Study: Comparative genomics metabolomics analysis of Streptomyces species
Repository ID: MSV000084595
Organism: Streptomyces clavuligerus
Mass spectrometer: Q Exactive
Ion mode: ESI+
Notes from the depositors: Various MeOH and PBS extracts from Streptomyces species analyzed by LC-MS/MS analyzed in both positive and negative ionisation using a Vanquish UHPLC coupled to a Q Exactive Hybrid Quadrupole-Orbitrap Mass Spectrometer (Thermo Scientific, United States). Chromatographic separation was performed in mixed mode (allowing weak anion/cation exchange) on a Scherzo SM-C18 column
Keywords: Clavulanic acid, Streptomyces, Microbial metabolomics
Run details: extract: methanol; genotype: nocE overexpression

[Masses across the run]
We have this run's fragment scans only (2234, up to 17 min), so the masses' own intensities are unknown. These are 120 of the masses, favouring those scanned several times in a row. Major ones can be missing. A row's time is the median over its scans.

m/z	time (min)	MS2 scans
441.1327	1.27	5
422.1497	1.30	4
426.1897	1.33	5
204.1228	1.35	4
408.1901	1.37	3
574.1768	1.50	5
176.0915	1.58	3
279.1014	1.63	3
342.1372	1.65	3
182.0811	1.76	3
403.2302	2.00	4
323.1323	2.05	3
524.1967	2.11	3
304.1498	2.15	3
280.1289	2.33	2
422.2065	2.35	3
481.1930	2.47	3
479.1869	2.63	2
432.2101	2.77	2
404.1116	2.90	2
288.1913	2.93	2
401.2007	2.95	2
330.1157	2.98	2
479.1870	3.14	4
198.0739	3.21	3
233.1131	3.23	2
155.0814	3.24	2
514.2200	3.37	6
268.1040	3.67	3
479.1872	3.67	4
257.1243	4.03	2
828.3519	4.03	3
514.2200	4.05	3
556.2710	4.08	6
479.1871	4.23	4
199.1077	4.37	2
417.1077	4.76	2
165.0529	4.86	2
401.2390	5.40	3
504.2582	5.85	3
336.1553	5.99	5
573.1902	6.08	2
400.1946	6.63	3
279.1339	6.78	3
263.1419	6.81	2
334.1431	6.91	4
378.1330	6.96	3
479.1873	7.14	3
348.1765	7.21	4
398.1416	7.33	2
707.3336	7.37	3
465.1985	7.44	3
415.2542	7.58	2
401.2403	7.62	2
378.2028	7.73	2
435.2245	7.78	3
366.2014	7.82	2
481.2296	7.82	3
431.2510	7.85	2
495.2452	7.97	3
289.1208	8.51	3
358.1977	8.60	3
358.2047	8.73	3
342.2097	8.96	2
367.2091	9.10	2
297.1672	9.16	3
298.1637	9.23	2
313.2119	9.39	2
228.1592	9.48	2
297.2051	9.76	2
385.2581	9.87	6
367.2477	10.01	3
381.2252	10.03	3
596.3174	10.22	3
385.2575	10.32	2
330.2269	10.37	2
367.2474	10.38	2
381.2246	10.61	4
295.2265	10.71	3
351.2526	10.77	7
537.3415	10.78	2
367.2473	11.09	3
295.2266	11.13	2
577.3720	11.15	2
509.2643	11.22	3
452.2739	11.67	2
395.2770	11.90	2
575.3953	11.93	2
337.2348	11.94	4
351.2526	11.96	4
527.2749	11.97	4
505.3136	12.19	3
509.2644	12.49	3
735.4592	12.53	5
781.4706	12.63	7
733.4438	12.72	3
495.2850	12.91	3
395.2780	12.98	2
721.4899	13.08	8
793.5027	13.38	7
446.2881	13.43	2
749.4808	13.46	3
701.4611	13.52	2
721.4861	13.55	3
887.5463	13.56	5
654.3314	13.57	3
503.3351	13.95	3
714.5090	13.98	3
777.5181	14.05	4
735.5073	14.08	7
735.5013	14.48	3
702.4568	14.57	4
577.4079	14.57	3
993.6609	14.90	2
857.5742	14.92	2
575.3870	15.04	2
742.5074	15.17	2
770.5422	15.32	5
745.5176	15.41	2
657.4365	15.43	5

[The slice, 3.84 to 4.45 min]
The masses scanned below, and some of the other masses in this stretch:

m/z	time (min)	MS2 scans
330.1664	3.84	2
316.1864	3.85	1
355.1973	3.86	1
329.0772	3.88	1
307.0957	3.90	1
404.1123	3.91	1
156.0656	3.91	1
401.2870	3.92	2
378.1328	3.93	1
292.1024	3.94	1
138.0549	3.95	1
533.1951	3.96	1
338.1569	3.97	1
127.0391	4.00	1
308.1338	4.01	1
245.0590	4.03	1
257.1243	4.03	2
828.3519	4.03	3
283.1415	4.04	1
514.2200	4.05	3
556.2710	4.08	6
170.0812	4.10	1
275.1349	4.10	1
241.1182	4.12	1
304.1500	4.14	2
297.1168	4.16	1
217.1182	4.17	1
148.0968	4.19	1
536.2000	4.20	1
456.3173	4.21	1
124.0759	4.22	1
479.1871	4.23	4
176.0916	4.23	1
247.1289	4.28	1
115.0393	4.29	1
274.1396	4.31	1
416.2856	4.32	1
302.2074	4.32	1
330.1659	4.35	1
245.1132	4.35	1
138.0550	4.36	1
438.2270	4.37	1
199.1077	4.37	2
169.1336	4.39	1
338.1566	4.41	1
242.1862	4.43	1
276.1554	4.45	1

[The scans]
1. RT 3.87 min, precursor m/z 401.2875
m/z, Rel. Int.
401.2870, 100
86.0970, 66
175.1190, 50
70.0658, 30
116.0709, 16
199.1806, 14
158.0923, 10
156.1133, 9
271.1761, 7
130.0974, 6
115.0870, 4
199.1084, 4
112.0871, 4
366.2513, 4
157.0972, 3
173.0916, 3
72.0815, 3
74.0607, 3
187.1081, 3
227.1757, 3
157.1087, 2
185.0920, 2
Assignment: isoleucylleucylarginine, CCC(C)C(N)C(=O)NC(CC(C)C)C(=O)NC(CCCN=C(N)N)C(=O)O or a close isomer (C18H36N6O4, [M+H]+). Likely class: Polypeptides.
Peak assignments: 70.0658 C4H8N+ | 72.0815 C4H10N+ | 74.0607 C3H8NO+ | 86.0970 C5H12N+ | 112.0871 C5H10N3+ | 115.0870 C5H11N2O+ | 116.0709 C5H10NO2+ | 130.0974 C5H12N3O+ | 156.1133 C7H14N3O+ | 157.0972 C7H13N2O2+ | 158.0923 C6H12N3O2+ | 173.0916 C7H13N2O3+ | 175.1190 C6H15N4O2+ | 187.1081 C8H15N2O3+ | 199.1084 C9H15N2O3+ | 199.1806 C11H23N2O+ | 271.1761 C12H23N4O3+ | 366.2513 C18H32N5O3+ | 401.2870 C18H37N6O4+ (precursor)

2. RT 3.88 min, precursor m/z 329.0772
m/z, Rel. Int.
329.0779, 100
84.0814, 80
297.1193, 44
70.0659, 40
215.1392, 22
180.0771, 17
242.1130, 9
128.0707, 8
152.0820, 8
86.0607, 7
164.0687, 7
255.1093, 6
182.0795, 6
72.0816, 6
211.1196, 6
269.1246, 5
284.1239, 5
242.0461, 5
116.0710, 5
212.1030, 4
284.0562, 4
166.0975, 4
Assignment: Ion C11H18N2NaO6S+, likely [M+Na]+ of C11H18N2O6S; structure open. Likely class: Carboxylic acids and derivatives. This ion alone may not settle the call.
Peak assignments: 70.0659 C4H8N+ | 72.0816 C4H10N+ | 84.0814 C5H10N+ | 86.0607 C4H8NO+ | 116.0710 C5H10NO2+ | 128.0707 C6H10NO2+ | 164.0687 C7H11NNaO2+ | 182.0795 C7H13NNaO3+ | 242.0461 C8H13NNaO4S+ | 284.0562 C10H15NNaO5S+ | 329.0779 C11H18N2NaO6S+ (precursor)

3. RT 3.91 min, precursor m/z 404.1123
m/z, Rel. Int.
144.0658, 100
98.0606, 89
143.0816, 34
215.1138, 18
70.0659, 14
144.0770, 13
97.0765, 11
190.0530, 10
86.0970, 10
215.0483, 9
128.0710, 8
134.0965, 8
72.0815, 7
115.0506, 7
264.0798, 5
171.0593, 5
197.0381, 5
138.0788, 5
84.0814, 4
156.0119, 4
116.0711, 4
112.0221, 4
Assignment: Ion C15H22N3O8S+, likely [M+H]+ of C15H21N3O8S; structure open.
Peak assignments: 70.0659 C4H8N+ | 72.0815 C4H10N+ | 84.0814 C5H10N+ | 86.0970 C5H12N+ | 97.0765 C5H9N2+ | 98.0606 C5H8NO+ | 115.0506 C4H7N2O2+ | 128.0710 C6H10NO2+ | 134.0965 C9H12N+ | 143.0816 C6H11N2O2+ | 144.0658 C6H10NO3+ | 144.0770 C5H10N3O2+ | 156.0119 C6H6NO2S+ | 171.0593 C7H11N2OS+ | 190.0530 C7H12NO3S+ | 197.0381 C8H9N2O2S+ | 215.0483 C8H11N2O3S+ | 264.0798 C12H14N3O2S+
Chance of each structure for C15H21N3O8S [M+H]+: COC1(NC(=O)CCCC(N)C(=O)O)C(=O)N2C(C(=O)O)=C(CO)CSC21 0.44 | other 0.56

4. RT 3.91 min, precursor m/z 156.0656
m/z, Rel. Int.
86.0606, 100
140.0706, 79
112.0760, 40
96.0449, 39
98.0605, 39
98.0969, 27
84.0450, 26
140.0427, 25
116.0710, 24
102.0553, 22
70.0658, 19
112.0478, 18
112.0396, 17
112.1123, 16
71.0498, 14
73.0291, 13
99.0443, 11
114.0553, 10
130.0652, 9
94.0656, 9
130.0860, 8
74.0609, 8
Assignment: Ion formula C7H10NO3+; adduct and structure open.
Peak assignments: 70.0658 C4H8N+ | 71.0498 C4H7O+ | 73.0291 C3H5O2+ | 74.0609 C3H8NO+ | 84.0450 C4H6NO+ | 86.0606 C4H8NO+ | 94.0656 C6H8N+ | 96.0449 C5H6NO+ | 98.0605 C5H8NO+ | 99.0443 C5H7O2+ | 102.0553 C4H8NO2+ | 112.0396 C5H6NO2+ | 112.0760 C6H10NO+ | 114.0553 C5H8NO2+

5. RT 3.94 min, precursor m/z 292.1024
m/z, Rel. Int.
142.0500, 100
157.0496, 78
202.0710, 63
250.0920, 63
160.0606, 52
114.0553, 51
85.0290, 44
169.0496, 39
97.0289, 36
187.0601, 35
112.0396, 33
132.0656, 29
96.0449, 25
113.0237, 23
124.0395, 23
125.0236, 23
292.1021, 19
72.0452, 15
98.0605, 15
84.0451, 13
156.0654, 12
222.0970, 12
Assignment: Ion formula C11H18NO8+; adduct and structure open.
Peak assignments: 72.0452 C3H6NO+ | 84.0451 C4H6NO+ | 85.0290 C4H5O2+ | 96.0449 C5H6NO+ | 97.0289 C5H5O2+ | 98.0605 C5H8NO+ | 112.0396 C5H6NO2+ | 113.0237 C5H5O3+ | 114.0553 C5H8NO2+ | 124.0395 C6H6NO2+ | 125.0236 C6H5O3+ | 132.0656 C5H10NO3+ | 142.0500 C6H8NO3+ | 156.0654 C7H10NO3+ | 157.0496 C7H9O4+ | 160.0606 C6H10NO4+ | 169.0496 C8H9O4+ | 187.0601 C8H11O5+ | 202.0710 C8H12NO5+ | 222.0970 C8H16NO6+ | 250.0920 C9H16NO7+ | 292.1021 C11H18NO8+ (precursor)

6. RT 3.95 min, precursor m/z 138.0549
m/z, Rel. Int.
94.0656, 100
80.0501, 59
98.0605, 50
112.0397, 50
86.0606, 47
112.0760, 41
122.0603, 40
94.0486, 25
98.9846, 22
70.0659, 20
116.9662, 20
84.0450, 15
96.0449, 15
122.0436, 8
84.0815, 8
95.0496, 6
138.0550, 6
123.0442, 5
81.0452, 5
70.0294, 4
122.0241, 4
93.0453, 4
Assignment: Ion formula C7H8NO2+; adduct and structure open.
Peak assignments: 70.0294 C3H4NO+ | 80.0501 C5H6N+ | 84.0450 C4H6NO+ | 94.0656 C6H8N+ | 96.0449 C5H6NO+ | 112.0397 C5H6NO2+ | 138.0550 C7H8NO2+ (precursor)

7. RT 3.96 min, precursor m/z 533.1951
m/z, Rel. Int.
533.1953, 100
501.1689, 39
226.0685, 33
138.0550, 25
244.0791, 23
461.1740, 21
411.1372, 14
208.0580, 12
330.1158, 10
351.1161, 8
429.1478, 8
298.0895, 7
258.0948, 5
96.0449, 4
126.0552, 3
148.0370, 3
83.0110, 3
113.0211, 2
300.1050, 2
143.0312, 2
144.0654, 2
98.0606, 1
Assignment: Ion C20H34N2NaO13+, likely [M+Na]+ of C20H34N2O13; structure open.
Peak assignments: 83.0110 C2H4NaO2+ | 96.0449 C5H6NO+ | 113.0211 C3H6NaO3+ | 126.0552 C6H8NO2+ | 138.0550 C7H8NO2+ | 143.0312 C4H8NaO4+ | 144.0654 C6H10NO3+ | 148.0370 C6H7NNaO2+ | 208.0580 C8H11NNaO4+ | 226.0685 C8H13NNaO5+ | 244.0791 C8H15NNaO6+ | 258.0948 C9H17NNaO6+ | 298.0895 C11H17NNaO7+ | 300.1050 C11H19NNaO7+ | 330.1158 C12H21NNaO8+ | 351.1161 C14H20N2NaO7+ | 411.1372 C16H24N2NaO9+ | 429.1478 C16H26N2NaO10+ | 461.1740 C17H30N2NaO11+ | 501.1689 C19H30N2NaO12+ | 533.1953 C20H34N2NaO13+ (precursor)
Chance of each structure for C20H34N2O13 [M+Na]+: COC1OC(CO)C(OC2OC(CO)C(O)C(O)C2NC(C)=O)C(OC(C)C(=O)O)C1NC(C)=O (in silico) 0.18 | other 0.82

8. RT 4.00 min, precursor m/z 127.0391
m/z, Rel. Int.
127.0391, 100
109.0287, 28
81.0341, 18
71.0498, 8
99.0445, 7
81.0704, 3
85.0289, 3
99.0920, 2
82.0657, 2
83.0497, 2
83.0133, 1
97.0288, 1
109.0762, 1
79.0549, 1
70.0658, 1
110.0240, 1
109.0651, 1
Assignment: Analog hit: 3,4-dihydroxyphenylglycol | OCC(O)c1ccc(O)c(O)c1 | [M+H-H2O]+ | delta -26.0157 | -C2H2. (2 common, 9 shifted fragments) Ion formula C6H7O3+. The formula is firmer than the structure.
Peak assignments: 71.0498 C4H7O+ | 81.0341 C5H5O+ | 83.0133 C4H3O2+ | 83.0497 C5H7O+ | 85.0289 C4H5O2+ | 97.0288 C5H5O2+ | 99.0445 C5H7O2+ | 109.0287 C6H5O2+ | 127.0391 C6H7O3+ (precursor)

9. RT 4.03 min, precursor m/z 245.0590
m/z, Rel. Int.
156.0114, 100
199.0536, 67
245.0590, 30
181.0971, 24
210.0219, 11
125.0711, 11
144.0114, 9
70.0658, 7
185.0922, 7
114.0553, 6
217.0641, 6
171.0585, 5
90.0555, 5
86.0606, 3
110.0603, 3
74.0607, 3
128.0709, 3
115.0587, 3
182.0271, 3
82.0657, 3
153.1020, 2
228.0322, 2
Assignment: Ion C9H13N2O4S+, likely [M+H]+ of C9H12N2O4S; structure open. Likely class: Carboxylic acids and derivatives.
Peak assignments: 70.0658 C4H8N+ | 90.0555 C3H8NO2+ | 114.0553 C5H8NO2+ | 125.0711 C6H9N2O+ | 144.0114 C5H6NO2S+ | 156.0114 C6H6NO2S+ | 171.0585 C7H11N2OS+ | 181.0971 C9H13N2O2+ | 185.0922 C8H13N2O3+ | 199.0536 C8H11N2O2S+ | 210.0219 C9H8NO3S+ | 217.0641 C8H13N2O3S+ | 245.0590 C9H13N2O4S+ (precursor)

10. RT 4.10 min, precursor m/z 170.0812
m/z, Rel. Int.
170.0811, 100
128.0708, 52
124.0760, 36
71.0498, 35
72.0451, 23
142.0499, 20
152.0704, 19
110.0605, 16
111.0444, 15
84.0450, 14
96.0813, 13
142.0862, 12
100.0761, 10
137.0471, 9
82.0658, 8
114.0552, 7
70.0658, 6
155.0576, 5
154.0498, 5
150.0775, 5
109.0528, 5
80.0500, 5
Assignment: Ion formula C8H12NO3+; adduct and structure open.
Peak assignments: 70.0658 C4H8N+ | 71.0498 C4H7O+ | 72.0451 C3H6NO+ | 80.0500 C5H6N+ | 82.0658 C5H8N+ | 84.0450 C4H6NO+ | 96.0813 C6H10N+ | 100.0761 C5H10NO+ | 110.0605 C6H8NO+ | 111.0444 C6H7O2+ | 114.0552 C5H8NO2+ | 124.0760 C7H10NO+ | 128.0708 C6H10NO2+ | 137.0471 C7H7NO2+• | 142.0499 C6H8NO3+ | 142.0862 C7H12NO2+ | 152.0704 C8H10NO2+ | 154.0498 C7H8NO3+ | 155.0576 C7H9NO3+• | 170.0811 C8H12NO3+ (precursor)

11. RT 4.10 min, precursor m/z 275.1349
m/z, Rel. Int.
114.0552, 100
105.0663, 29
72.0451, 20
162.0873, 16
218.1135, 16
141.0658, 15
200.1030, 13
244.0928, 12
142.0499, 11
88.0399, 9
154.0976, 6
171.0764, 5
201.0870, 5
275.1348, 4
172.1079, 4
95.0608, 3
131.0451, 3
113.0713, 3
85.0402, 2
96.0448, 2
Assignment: Ion C10H19N4O5+, likely [M+H]+ of C10H18N4O5; structure open.
Peak assignments: 72.0451 C3H6NO+ | 88.0399 C3H6NO2+ | 105.0663 C3H9N2O2+ | 114.0552 C5H8NO2+ | 141.0658 C6H9N2O2+ | 142.0499 C6H8NO3+ | 154.0976 C7H12N3O+ | 162.0873 C5H12N3O3+ | 171.0764 C7H11N2O3+ | 200.1030 C8H14N3O3+ | 201.0870 C8H13N2O4+ | 218.1135 C8H16N3O4+ | 244.0928 C9H14N3O5+ | 275.1348 C10H19N4O5+ (precursor)

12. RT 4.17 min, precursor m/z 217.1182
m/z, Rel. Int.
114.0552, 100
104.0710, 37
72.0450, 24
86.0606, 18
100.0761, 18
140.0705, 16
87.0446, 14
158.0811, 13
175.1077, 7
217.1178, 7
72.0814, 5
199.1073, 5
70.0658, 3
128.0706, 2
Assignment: Ion C9H17N2O4+, likely [M+H]+ of C9H16N2O4; structure open.
Peak assignments: 72.0450 C3H6NO+ | 72.0814 C4H10N+ | 86.0606 C4H8NO+ | 87.0446 C4H7O2+ | 100.0761 C5H10NO+ | 104.0710 C4H10NO2+ | 114.0552 C5H8NO2+ | 140.0705 C7H10NO2+ | 158.0811 C7H12NO3+ | 175.1077 C7H15N2O3+ | 199.1073 C9H15N2O3+ | 217.1178 C9H17N2O4+ (precursor)
Chance of each structure for C9H16N2O4 [M+H]+: 4-(3-acetamidopropanoylamino)butanoic acid, CC(=O)NCCC(=O)NCCCC(=O)O (in silico) 0.16 | 4-(2-acetamidopropanoylamino)butanoic acid, CC(=O)NC(C)C(=O)NCCCC(=O)O 0.05 | other 0.79

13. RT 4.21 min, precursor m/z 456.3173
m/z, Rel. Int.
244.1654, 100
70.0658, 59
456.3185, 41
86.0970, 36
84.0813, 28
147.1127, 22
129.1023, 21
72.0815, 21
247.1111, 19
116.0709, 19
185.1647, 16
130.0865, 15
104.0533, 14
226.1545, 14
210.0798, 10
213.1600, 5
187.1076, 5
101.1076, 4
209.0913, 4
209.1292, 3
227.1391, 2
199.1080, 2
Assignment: Ion formula C22H42N5O5+; adduct and structure open.
Peak assignments: 70.0658 C4H8N+ | 72.0815 C4H10N+ | 84.0813 C5H10N+ | 86.0970 C5H12N+ | 116.0709 C5H10NO2+ | 129.1023 C6H13N2O+ | 130.0865 C6H12NO2+ | 147.1127 C6H15N2O2+ | 185.1647 C10H21N2O+ | 187.1076 C8H15N2O3+ | 213.1600 C11H21N2O2+ | 226.1545 C11H20N3O2+ | 244.1654 C11H22N3O3+ | 247.1111 C16H13N3+• | 456.3185 C22H42N5O5+ (precursor)

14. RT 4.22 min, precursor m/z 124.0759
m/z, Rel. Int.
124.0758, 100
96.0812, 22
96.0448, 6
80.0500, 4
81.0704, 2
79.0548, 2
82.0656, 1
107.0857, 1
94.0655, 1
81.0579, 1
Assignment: Ion formula C7H10NO+; adduct and structure open.
Peak assignments: 79.0548 C6H7+ | 80.0500 C5H6N+ | 81.0704 C6H9+ | 96.0448 C5H6NO+ | 96.0812 C6H10N+ | 124.0758 C7H10NO+ (precursor)

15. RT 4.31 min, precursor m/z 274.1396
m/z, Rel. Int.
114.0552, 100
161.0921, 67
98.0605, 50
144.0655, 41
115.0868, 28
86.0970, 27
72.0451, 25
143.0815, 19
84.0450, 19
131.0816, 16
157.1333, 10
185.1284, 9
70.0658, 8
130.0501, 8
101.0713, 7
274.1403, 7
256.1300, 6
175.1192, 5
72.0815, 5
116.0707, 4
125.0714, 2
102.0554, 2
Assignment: Ion C11H20N3O5+, likely [M+H]+ of C11H19N3O5; structure open.
Peak assignments: 70.0658 C4H8N+ | 72.0451 C3H6NO+ | 72.0815 C4H10N+ | 84.0450 C4H6NO+ | 86.0970 C5H12N+ | 98.0605 C5H8NO+ | 101.0713 C4H9N2O+ | 114.0552 C5H8NO2+ | 115.0868 C5H11N2O+ | 130.0501 C5H8NO3+ | 131.0816 C5H11N2O2+ | 143.0815 C6H11N2O2+ | 144.0655 C6H10NO3+ | 157.1333 C8H17N2O+ | 161.0921 C6H13N2O3+ | 185.1284 C9H17N2O2+ | 256.1300 C11H18N3O4+ | 274.1403 C11H20N3O5+ (precursor)
Chance of each structure for C11H19N3O5 [M+H]+: CNC(=O)CCC(NC(=O)CCNC(C)=O)C(=O)O (in silico) 0.13 | CC(=O)NC(C)C(=O)NC(C)C(=O)NC(C)C(=O)O 0.12 | other 0.75

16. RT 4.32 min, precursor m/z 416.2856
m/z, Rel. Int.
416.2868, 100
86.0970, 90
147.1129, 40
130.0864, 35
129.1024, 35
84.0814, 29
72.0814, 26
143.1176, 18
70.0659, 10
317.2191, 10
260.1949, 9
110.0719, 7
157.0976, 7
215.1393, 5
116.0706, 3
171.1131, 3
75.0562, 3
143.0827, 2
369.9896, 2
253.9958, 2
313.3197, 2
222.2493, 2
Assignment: Ion C19H38N5O5+, likely [M+H]+ of C19H37N5O5; structure open. Likely class: Polypeptides.
Peak assignments: 70.0659 C4H8N+ | 72.0814 C4H10N+ | 84.0814 C5H10N+ | 86.0970 C5H12N+ | 110.0719 C5H8N3+ | 129.1024 C6H13N2O+ | 130.0864 C6H12NO2+ | 143.1176 C7H15N2O+ | 147.1129 C6H15N2O2+ | 157.0976 C7H13N2O2+ | 215.1393 C10H19N2O3+ | 317.2191 C14H29N4O4+ | 416.2868 C19H38N5O5+ (precursor)

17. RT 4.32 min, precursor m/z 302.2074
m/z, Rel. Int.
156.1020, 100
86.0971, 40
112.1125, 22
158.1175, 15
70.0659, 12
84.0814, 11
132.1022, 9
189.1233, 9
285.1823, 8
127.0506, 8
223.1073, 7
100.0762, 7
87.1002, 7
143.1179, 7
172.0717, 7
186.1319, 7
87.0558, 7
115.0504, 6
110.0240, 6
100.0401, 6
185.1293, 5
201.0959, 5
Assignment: Tentative composition C14H28N3O4+.
Peak assignments: 70.0659 C4H8N+ | 84.0814 C5H10N+ | 86.0971 C5H12N+ | 87.0558 C3H7N2O+ | 100.0401 C4H6NO2+ | 100.0762 C5H10NO+ | 110.0240 C5H4NO2+ | 112.1125 C7H14N+ | 115.0504 C4H7N2O2+ | 127.0506 C5H7N2O2+ | 132.1022 C6H14NO2+ | 143.1179 C7H15N2O+ | 156.1020 C8H14NO2+ | 158.1175 C8H16NO2+ | 172.0717 C6H10N3O3+ | 185.1293 C9H17N2O2+ | 189.1233 C8H17N2O3+ | 285.1823 C14H25N2O4+

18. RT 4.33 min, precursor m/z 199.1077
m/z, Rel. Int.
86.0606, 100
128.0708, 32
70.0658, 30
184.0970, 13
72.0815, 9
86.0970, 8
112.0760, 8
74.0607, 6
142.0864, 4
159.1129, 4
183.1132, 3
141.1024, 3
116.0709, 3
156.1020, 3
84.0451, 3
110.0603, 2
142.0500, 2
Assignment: Ion formula C9H15N2O3+; adduct and structure open.
Peak assignments: 70.0658 C4H8N+ | 72.0815 C4H10N+ | 74.0607 C3H8NO+ | 86.0606 C4H8NO+ | 86.0970 C5H12N+ | 112.0760 C6H10NO+ | 128.0708 C6H10NO2+ | 142.0864 C7H12NO2+

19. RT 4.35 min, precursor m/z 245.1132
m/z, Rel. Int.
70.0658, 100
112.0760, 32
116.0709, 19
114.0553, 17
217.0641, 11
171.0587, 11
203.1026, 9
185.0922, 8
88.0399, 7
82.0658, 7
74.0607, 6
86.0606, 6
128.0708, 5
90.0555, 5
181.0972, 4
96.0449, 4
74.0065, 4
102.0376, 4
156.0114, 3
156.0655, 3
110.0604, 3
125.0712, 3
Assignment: Ion C10H17N2O5+, likely [M+H]+ of C10H16N2O5; structure open. Likely class: Carboxylic acids and derivatives.
Peak assignments: 70.0658 C4H8N+ | 74.0607 C3H8NO+ | 82.0658 C5H8N+ | 86.0606 C4H8NO+ | 88.0399 C3H6NO2+ | 90.0555 C3H8NO2+ | 112.0760 C6H10NO+ | 114.0553 C5H8NO2+ | 116.0709 C5H10NO2+ | 128.0708 C6H10NO2+ | 181.0972 C9H13N2O2+ | 185.0922 C8H13N2O3+ | 203.1026 C8H15N2O4+
Chance of each structure for C10H16N2O5 [M+H]+: CC(=O)N1CCCC1C(=O)NC(CO)C(=O)O (in silico) 0.09 | Prolylglutamic acid, O=C(O)CCC(NC(=O)C1CCCN1)C(=O)O 0.03 | other 0.88

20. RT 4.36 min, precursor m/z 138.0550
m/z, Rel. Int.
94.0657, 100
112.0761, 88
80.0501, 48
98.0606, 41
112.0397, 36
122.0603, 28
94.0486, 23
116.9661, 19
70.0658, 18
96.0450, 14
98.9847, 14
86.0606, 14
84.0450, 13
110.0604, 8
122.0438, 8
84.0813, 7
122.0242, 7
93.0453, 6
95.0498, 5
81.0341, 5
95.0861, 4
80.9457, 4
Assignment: Ion formula C7H8NO2+; adduct and structure open.
Peak assignments: 80.0501 C5H6N+ | 81.0341 C5H5O+ | 84.0450 C4H6NO+ | 94.0657 C6H8N+ | 96.0450 C5H6NO+ | 110.0604 C6H8NO+ | 112.0397 C5H6NO2+ | 122.0242 C6H4NO2+

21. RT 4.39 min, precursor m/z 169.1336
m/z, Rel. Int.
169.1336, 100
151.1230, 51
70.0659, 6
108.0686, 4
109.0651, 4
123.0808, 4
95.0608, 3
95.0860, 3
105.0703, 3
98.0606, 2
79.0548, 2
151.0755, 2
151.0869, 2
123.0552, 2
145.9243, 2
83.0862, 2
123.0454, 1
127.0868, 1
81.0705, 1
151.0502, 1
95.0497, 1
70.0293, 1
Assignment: Ion formula C9H17N2O+; adduct and structure open.
Peak assignments: 70.0659 C4H8N+ | 79.0548 C6H7+ | 95.0608 C5H7N2+ | 95.0860 C7H11+ | 98.0606 C5H8NO+ | 105.0703 C8H9+ | 109.0651 C7H9O+ | 123.0808 C8H11O+ | 151.1230 C9H15N2+ | 169.1336 C9H17N2O+ (precursor)

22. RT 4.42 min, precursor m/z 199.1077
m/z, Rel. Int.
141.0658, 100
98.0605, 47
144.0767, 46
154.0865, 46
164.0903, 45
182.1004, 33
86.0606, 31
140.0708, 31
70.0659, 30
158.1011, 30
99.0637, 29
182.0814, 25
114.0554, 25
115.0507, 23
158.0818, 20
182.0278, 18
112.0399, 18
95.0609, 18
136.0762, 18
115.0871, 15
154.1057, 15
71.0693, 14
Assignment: Ion formula C9H15N2O3+; adduct and structure open.
Peak assignments: 70.0659 C4H8N+ | 86.0606 C4H8NO+ | 95.0609 C5H7N2+ | 98.0605 C5H8NO+ | 112.0399 C5H6NO2+ | 114.0554 C5H8NO2+ | 115.0507 C4H7N2O2+ | 115.0871 C5H11N2O+ | 136.0762 C8H10NO+ | 140.0708 C7H10NO2+ | 141.0658 C6H9N2O2+ | 154.0865 C8H12NO2+ | 158.0818 C7H12NO3+ | 182.0814 C9H12NO3+

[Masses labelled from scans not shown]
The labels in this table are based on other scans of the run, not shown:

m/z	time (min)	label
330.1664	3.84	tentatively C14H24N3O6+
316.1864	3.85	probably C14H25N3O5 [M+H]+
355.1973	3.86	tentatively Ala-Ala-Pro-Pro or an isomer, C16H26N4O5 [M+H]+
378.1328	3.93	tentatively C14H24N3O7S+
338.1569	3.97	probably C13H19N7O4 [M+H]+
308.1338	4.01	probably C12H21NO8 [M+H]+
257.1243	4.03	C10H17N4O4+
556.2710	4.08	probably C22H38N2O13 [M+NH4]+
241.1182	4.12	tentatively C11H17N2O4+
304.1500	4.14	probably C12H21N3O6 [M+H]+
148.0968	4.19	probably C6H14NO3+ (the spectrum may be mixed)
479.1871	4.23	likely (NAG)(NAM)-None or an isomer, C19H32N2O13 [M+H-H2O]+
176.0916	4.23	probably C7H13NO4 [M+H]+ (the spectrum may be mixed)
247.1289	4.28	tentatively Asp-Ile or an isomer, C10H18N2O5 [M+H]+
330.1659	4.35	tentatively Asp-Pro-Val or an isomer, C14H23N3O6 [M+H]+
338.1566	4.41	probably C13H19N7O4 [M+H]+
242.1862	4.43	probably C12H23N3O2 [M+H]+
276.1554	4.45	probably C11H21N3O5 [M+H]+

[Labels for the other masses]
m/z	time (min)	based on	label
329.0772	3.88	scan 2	probably C11H18N2O6S [M+Na]+
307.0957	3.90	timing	probably [M+H]+ of the molecule that gives 329.0772 (C11H18N2O6S)
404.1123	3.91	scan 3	probably C15H21N3O8S [M+H]+
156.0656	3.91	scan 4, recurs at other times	C7H10NO3+ (perhaps background, or a peak's tail)
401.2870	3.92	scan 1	isoleucylleucylarginine or an isomer, C18H36N6O4 [M+H]+
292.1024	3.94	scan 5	C11H18NO8+
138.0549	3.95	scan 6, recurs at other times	C7H8NO2+ (perhaps background, or a peak's tail)
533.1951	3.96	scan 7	probably C20H34N2O13 [M+Na]+
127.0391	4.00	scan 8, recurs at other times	C6H7O3+ (perhaps background, or a peak's tail)
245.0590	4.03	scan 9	probably C9H12N2O4S [M+H]+
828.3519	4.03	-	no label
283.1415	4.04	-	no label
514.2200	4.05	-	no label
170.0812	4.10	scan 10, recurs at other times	C8H12NO3+ (perhaps background, or a peak's tail)
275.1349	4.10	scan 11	probably C10H18N4O5 [M+H]+
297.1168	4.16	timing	probably [M+Na]+ of the molecule that gives 275.1349 (C10H18N4O5)
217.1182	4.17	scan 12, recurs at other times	probably C9H16N2O4 [M+H]+ (perhaps background, or a peak's tail)
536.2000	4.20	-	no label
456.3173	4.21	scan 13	C22H42N5O5+
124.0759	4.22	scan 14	C7H10NO+
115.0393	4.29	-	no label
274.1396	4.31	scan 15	probably C11H19N3O5 [M+H]+
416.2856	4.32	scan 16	probably C19H37N5O5 [M+H]+
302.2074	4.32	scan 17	tentatively C14H28N3O4+
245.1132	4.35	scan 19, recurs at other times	probably C10H16N2O5 [M+H]+ (perhaps background, or a peak's tail)
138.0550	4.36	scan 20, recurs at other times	C7H8NO2+ (perhaps background, or a peak's tail)
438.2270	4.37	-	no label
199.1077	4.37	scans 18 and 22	C9H15N2O3+
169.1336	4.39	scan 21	C9H17N2O+

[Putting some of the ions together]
- At 3.88 min, 2 masses probably come from one molecule, C11H18N2O6S: 329.0772 [M+Na]+ and 307.0957 [M+H]+.
- At 4.10 min, 2 masses probably come from one molecule, C10H18N4O5: 275.1349 [M+H]+ and 297.1168 [M+Na]+.